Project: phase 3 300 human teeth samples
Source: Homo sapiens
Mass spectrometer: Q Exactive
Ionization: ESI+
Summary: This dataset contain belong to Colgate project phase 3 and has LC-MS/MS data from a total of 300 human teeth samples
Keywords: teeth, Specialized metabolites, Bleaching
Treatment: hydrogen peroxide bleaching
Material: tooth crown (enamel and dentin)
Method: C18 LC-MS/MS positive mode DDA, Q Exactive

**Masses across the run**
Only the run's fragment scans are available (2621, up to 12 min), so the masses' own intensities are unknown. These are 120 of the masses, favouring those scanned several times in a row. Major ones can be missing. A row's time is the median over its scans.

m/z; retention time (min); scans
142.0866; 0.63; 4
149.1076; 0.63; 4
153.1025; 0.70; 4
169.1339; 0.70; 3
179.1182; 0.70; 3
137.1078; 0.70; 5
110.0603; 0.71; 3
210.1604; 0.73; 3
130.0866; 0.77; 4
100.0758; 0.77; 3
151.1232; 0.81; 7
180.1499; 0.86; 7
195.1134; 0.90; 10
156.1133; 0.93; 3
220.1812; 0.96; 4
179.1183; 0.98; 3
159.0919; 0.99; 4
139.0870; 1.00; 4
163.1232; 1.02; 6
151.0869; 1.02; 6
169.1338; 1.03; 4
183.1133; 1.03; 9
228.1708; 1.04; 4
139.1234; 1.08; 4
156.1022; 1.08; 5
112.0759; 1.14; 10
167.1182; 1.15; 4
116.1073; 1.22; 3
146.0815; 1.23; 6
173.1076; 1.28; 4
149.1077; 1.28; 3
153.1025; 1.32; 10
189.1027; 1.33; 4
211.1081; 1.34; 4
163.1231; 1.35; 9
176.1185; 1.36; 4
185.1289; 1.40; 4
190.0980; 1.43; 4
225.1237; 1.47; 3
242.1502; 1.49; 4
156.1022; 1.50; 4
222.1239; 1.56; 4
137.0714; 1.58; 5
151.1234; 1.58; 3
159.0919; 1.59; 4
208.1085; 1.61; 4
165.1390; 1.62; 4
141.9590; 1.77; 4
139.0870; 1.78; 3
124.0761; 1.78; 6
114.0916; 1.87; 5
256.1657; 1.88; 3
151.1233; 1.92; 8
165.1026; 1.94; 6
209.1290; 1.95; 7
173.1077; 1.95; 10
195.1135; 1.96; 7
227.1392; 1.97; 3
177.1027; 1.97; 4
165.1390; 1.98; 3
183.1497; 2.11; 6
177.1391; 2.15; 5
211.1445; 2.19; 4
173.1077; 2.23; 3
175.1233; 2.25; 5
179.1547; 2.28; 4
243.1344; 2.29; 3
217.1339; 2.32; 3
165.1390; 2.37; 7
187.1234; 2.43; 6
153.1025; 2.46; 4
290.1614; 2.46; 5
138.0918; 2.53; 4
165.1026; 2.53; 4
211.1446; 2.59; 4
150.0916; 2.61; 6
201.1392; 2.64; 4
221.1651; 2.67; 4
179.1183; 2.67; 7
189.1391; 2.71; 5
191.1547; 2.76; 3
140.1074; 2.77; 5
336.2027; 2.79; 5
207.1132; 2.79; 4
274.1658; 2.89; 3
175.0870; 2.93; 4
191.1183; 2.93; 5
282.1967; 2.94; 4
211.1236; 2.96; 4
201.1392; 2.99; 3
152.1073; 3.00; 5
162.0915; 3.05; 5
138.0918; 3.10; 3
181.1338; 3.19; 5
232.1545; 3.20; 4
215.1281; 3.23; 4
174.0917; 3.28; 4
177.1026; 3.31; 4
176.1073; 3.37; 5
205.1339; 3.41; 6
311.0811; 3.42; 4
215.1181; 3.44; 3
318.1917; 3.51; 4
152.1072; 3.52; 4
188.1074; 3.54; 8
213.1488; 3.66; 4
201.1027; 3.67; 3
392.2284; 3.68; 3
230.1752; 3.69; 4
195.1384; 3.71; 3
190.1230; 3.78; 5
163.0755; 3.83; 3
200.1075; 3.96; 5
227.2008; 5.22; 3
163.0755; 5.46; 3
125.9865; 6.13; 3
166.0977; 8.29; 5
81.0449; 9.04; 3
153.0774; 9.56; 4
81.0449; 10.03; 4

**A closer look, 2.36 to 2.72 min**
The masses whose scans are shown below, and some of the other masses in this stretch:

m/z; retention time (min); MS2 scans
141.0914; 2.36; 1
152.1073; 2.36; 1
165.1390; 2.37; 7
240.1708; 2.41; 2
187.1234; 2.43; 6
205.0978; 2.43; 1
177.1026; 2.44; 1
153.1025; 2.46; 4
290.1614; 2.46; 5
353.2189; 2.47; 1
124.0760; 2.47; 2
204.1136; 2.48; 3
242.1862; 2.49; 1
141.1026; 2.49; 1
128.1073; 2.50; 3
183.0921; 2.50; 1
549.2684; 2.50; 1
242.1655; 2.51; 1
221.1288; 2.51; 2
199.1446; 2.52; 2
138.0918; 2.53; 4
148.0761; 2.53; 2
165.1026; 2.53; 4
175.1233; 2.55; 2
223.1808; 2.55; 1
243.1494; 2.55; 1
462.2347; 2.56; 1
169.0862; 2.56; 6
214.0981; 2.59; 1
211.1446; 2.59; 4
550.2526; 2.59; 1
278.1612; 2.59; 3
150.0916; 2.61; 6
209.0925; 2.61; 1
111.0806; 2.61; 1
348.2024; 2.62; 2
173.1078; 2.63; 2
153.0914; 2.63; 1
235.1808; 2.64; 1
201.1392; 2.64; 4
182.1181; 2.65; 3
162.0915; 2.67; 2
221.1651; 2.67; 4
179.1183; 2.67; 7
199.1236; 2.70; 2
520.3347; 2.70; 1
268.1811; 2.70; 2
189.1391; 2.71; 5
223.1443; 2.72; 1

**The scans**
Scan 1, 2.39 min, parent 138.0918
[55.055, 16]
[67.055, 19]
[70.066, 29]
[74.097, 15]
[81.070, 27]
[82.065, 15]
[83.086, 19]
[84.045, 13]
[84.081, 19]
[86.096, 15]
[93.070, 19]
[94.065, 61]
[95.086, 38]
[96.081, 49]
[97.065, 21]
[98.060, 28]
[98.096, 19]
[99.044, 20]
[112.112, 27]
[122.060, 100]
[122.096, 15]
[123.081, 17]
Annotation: Precursor loses C2H2O to 96.081, HNCO to 95.086, CH3NO to 93.070. Assigned product ions: 122.060 C7H8NO+, 96.081 C6H10N+, 95.086 C7H11+, 94.065 C6H8N+. Best ion formula, uncertain: C8H12NO+.

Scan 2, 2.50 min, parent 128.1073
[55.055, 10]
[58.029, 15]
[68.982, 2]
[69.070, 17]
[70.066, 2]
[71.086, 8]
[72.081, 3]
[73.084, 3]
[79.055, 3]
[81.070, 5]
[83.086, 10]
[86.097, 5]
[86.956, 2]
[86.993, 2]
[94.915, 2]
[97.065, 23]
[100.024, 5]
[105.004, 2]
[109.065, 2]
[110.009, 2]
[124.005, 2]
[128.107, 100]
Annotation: Fragment formulas: 97.065 C6H9O+, 69.070 C5H9+, 58.029 C2H4NO+. The ion is C7H14NO+.

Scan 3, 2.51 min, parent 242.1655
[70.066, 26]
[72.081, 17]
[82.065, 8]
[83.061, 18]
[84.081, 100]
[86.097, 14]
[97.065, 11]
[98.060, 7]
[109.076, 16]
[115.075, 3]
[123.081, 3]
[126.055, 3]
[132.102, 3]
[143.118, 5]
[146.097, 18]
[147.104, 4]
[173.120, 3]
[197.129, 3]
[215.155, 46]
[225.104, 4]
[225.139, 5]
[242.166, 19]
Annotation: Assigned product ions: 215.155 C14H19N2+, 146.097 C10H12N+, 84.081 C5H10N+, 83.061 C4H7N2+, 72.081 C4H10N+, 70.066 C4H8N+. Best ion formula, uncertain: C15H20N3+.

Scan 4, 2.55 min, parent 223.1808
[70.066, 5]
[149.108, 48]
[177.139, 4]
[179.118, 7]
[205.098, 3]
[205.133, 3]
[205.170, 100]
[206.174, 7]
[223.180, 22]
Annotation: Assigned product ions: 205.170 C13H21N2+, 149.108 C9H13N2+. Likely formula C13H22N2O ([M+H]+, ion C13H23N2O+).

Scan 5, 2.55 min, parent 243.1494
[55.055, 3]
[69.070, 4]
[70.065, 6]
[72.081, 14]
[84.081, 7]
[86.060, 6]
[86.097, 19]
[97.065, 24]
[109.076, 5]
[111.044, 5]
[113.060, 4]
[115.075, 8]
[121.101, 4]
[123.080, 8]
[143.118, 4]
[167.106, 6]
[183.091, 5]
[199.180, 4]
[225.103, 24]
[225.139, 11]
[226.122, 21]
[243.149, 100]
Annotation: Assigned ions: 226.122 C15H16NO+, 225.139 C15H17N2+, 123.080 C8H11O+, 97.065 C6H9O+, 86.097 C5H12N+, 72.081 C4H10N+. The ion is C15H19N2O+.

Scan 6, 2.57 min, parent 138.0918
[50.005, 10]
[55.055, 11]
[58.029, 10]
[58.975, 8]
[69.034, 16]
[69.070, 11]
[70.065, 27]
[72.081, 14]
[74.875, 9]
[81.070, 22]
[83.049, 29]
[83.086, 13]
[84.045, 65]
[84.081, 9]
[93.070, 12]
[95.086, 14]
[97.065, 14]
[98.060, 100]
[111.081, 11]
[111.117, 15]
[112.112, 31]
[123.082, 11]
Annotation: Assigned product ions: 98.060 C5H8NO+, 84.045 C4H6NO+. The ion is C8H12NO+.

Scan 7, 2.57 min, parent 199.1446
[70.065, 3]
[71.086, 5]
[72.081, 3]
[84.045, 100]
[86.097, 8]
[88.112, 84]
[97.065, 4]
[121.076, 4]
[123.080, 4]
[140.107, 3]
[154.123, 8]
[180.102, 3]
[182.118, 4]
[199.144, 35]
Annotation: The ion is C10H19N2O2+.

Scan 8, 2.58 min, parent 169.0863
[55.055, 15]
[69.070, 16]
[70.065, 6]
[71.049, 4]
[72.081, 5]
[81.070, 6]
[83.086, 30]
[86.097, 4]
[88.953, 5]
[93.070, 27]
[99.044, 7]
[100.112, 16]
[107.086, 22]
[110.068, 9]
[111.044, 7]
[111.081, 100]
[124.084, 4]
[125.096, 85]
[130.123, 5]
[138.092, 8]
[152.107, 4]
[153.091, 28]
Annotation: Peaks explained: 125.096 C8H13O+, 111.081 C7H11O+, 93.070 C7H9+, 83.086 C6H11+. The ion is C9H13O3+.

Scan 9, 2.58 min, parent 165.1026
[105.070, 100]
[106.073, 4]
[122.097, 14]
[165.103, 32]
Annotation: Peaks explained: 122.097 C8H12N+, 105.070 C8H9+. The ion is C9H13N2O+.

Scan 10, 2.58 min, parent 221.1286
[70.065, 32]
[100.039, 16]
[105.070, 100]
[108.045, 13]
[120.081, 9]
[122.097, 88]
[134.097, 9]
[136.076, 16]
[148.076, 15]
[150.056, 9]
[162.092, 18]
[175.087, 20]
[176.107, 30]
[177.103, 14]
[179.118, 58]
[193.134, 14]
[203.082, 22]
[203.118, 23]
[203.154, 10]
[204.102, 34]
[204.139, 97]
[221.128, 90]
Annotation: Assigned ions: 204.102 C12H14NO2+, 179.118 C10H15N2O+, 122.097 C8H12N+, 105.070 C8H9+. Likely formula C12H16N2O2 ([M+H]+, ion C12H17N2O2+).

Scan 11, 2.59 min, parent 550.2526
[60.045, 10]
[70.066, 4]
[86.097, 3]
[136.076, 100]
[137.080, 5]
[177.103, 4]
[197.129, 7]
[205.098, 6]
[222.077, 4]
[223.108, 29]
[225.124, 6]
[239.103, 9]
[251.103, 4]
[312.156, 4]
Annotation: Fragments: 239.103 C11H15N2O4+, 223.108 C11H15N2O3+, 136.076 C8H10NO+, 60.045 C2H6NO+. Likely formula C25H35N5O9 ([M+H]+, ion C25H36N5O9+).
Chance of each structure for C25H35N5O9 [M+H]+: CC(C)CC(NC(=O)C1CCC(=O)N1)C(=O)NC(CO)C(=O)NC(Cc1ccc(O)cc1)C(=O)NCC(=O)O (in silico), p=12%; CCC(C)C(NC(=O)C1CCC(=O)N1)C(=O)NC(CO)C(=O)NC(Cc1ccc(O)cc1)C(=O)NCC(=O)O (in silico), p=4%; not listed, p=84%

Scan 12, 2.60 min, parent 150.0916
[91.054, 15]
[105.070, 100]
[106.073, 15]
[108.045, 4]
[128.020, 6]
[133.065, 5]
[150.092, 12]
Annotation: Assigned product ions: 133.065 C9H9O+, 105.070 C8H9+, 91.054 C7H7+. The ion is C9H12NO+.

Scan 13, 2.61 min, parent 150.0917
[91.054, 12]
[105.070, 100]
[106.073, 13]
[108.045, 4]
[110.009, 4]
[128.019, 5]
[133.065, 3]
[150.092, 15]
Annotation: The ion is C9H12NO+. Class: Benzene and substituted derivatives.

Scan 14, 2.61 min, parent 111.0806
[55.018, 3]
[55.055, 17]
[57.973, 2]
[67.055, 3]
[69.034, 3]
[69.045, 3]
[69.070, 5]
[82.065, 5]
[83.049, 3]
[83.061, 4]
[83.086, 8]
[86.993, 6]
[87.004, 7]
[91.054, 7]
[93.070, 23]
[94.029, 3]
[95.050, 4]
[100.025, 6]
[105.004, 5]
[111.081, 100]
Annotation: Peaks explained: 93.070 C7H9+, 55.055 C4H7+. The ion is C7H11O+.

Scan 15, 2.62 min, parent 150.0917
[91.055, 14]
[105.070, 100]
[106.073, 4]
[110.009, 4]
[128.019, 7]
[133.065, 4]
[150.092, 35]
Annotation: Peaks explained: 133.065 C9H9O+, 105.070 C8H9+, 91.055 C7H7+. The ion is C9H12NO+. Class: Benzene and substituted derivatives.

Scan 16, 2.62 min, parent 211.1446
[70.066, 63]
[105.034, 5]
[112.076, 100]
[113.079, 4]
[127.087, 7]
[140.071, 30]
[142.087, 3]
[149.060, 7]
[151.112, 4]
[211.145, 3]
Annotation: Assigned ions: 140.071 C7H10NO2+, 112.076 C6H10NO+, 70.066 C4H8N+. The ion is C11H19N2O2+. Class: Carboxylic acids and derivatives.

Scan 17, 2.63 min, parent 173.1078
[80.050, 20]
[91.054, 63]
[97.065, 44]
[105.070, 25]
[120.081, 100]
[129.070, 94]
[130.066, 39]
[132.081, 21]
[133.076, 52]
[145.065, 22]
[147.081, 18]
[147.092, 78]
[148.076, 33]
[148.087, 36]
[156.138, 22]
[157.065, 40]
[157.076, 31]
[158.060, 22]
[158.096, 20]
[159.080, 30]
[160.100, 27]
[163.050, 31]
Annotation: Fragments: 129.070 C10H9+, 120.081 C8H10N+. The ion is C11H13N2+.

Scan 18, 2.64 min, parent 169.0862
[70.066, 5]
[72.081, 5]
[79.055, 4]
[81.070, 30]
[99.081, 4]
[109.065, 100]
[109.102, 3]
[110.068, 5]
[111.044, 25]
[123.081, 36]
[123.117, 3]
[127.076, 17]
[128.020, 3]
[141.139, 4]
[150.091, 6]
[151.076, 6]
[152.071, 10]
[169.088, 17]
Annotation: The ion is C9H13O3+.

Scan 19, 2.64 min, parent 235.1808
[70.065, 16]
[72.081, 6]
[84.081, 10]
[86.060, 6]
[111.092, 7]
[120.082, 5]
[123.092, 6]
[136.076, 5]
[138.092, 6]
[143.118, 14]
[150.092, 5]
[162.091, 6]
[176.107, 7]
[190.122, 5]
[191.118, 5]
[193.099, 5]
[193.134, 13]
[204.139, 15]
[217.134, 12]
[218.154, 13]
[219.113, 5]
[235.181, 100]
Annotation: Peaks explained: 204.139 C13H18NO+, 193.134 C11H17N2O+, 143.118 C7H15N2O+, 70.065 C4H8N+. Likely formula C14H22N2O ([M+H]+, ion C14H23N2O+).

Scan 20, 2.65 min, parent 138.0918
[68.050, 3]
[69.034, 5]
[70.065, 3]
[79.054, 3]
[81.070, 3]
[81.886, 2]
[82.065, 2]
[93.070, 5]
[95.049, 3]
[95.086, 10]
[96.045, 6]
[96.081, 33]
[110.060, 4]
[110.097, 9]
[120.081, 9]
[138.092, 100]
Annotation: Assigned product ions: 120.081 C8H10N+, 110.097 C7H12N+, 96.081 C6H10N+, 95.086 C7H11+. The ion is C8H12NO+.

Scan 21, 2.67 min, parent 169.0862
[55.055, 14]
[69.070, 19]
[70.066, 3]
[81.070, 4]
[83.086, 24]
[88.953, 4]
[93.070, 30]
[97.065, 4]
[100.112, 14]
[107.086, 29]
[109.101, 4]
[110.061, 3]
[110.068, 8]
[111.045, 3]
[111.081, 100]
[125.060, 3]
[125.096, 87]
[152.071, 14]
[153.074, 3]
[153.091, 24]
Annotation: Assigned ions: 125.096 C8H13O+, 111.081 C7H11O+. The ion is C9H13O3+.

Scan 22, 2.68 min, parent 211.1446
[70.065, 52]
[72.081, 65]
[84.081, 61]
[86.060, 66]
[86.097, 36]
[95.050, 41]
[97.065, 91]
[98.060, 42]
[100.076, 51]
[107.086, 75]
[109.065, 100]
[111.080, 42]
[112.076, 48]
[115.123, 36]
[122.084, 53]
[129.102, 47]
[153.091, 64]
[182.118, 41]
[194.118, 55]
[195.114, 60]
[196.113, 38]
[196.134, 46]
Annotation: Peaks explained: 109.065 C7H9O+, 107.086 C8H11+, 97.065 C6H9O+, 86.060 C4H8NO+. Best ion formula, uncertain: C11H19N2O2+.

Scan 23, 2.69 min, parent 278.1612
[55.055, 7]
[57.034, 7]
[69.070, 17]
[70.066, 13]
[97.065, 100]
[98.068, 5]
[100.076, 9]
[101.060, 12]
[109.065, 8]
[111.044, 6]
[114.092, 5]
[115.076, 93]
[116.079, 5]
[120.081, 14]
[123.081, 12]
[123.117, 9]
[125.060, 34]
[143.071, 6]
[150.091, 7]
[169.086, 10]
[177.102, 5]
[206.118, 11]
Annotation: Assigned ions: 125.060 C7H9O2+, 115.076 C6H11O2+, 97.065 C6H9O+. Likely formula C12H20O6 ([M+NH4]+, ion C12H24NO6+).

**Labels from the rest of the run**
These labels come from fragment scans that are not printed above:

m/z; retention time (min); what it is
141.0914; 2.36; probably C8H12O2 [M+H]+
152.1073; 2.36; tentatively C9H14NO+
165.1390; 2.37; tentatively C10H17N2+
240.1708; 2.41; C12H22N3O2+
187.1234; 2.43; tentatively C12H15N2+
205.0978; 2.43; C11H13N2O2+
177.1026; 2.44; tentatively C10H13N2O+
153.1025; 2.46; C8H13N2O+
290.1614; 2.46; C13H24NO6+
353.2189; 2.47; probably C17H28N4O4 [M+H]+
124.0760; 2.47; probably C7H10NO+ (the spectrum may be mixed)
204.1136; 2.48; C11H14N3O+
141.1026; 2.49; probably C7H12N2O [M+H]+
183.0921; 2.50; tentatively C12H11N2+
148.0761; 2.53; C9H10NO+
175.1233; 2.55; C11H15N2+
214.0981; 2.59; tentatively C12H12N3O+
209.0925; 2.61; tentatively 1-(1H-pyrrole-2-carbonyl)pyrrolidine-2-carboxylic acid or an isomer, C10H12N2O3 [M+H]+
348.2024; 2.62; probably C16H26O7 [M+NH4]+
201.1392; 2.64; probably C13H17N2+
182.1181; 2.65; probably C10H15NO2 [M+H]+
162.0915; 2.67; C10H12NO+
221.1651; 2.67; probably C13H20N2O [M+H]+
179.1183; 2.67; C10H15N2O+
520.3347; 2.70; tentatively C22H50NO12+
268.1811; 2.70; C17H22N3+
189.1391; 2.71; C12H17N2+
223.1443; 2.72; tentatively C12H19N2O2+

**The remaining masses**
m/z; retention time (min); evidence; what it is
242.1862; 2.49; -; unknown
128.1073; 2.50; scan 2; C7H14NO+
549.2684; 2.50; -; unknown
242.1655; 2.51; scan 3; tentatively C15H20N3+
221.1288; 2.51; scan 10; probably C12H16N2O2 [M+H]+
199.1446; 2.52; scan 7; C10H19N2O2+
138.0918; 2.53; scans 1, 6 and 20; tentatively C8H12NO+
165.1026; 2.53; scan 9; C9H13N2O+
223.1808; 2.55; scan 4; probably C13H22N2O [M+H]+
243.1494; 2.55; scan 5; C15H19N2O+
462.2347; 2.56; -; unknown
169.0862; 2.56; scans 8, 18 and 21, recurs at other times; C9H13O3+ (perhaps background, or a peak's tail)
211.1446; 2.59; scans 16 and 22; C11H19N2O2+
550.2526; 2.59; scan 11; probably C25H35N5O9 [M+H]+
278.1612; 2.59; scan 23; probably C12H20O6 [M+NH4]+
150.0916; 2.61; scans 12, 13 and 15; C9H12NO+
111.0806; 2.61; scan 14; C7H11O+
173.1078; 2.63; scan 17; C11H13N2+
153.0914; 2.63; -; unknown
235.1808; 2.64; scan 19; probably C14H22N2O [M+H]+
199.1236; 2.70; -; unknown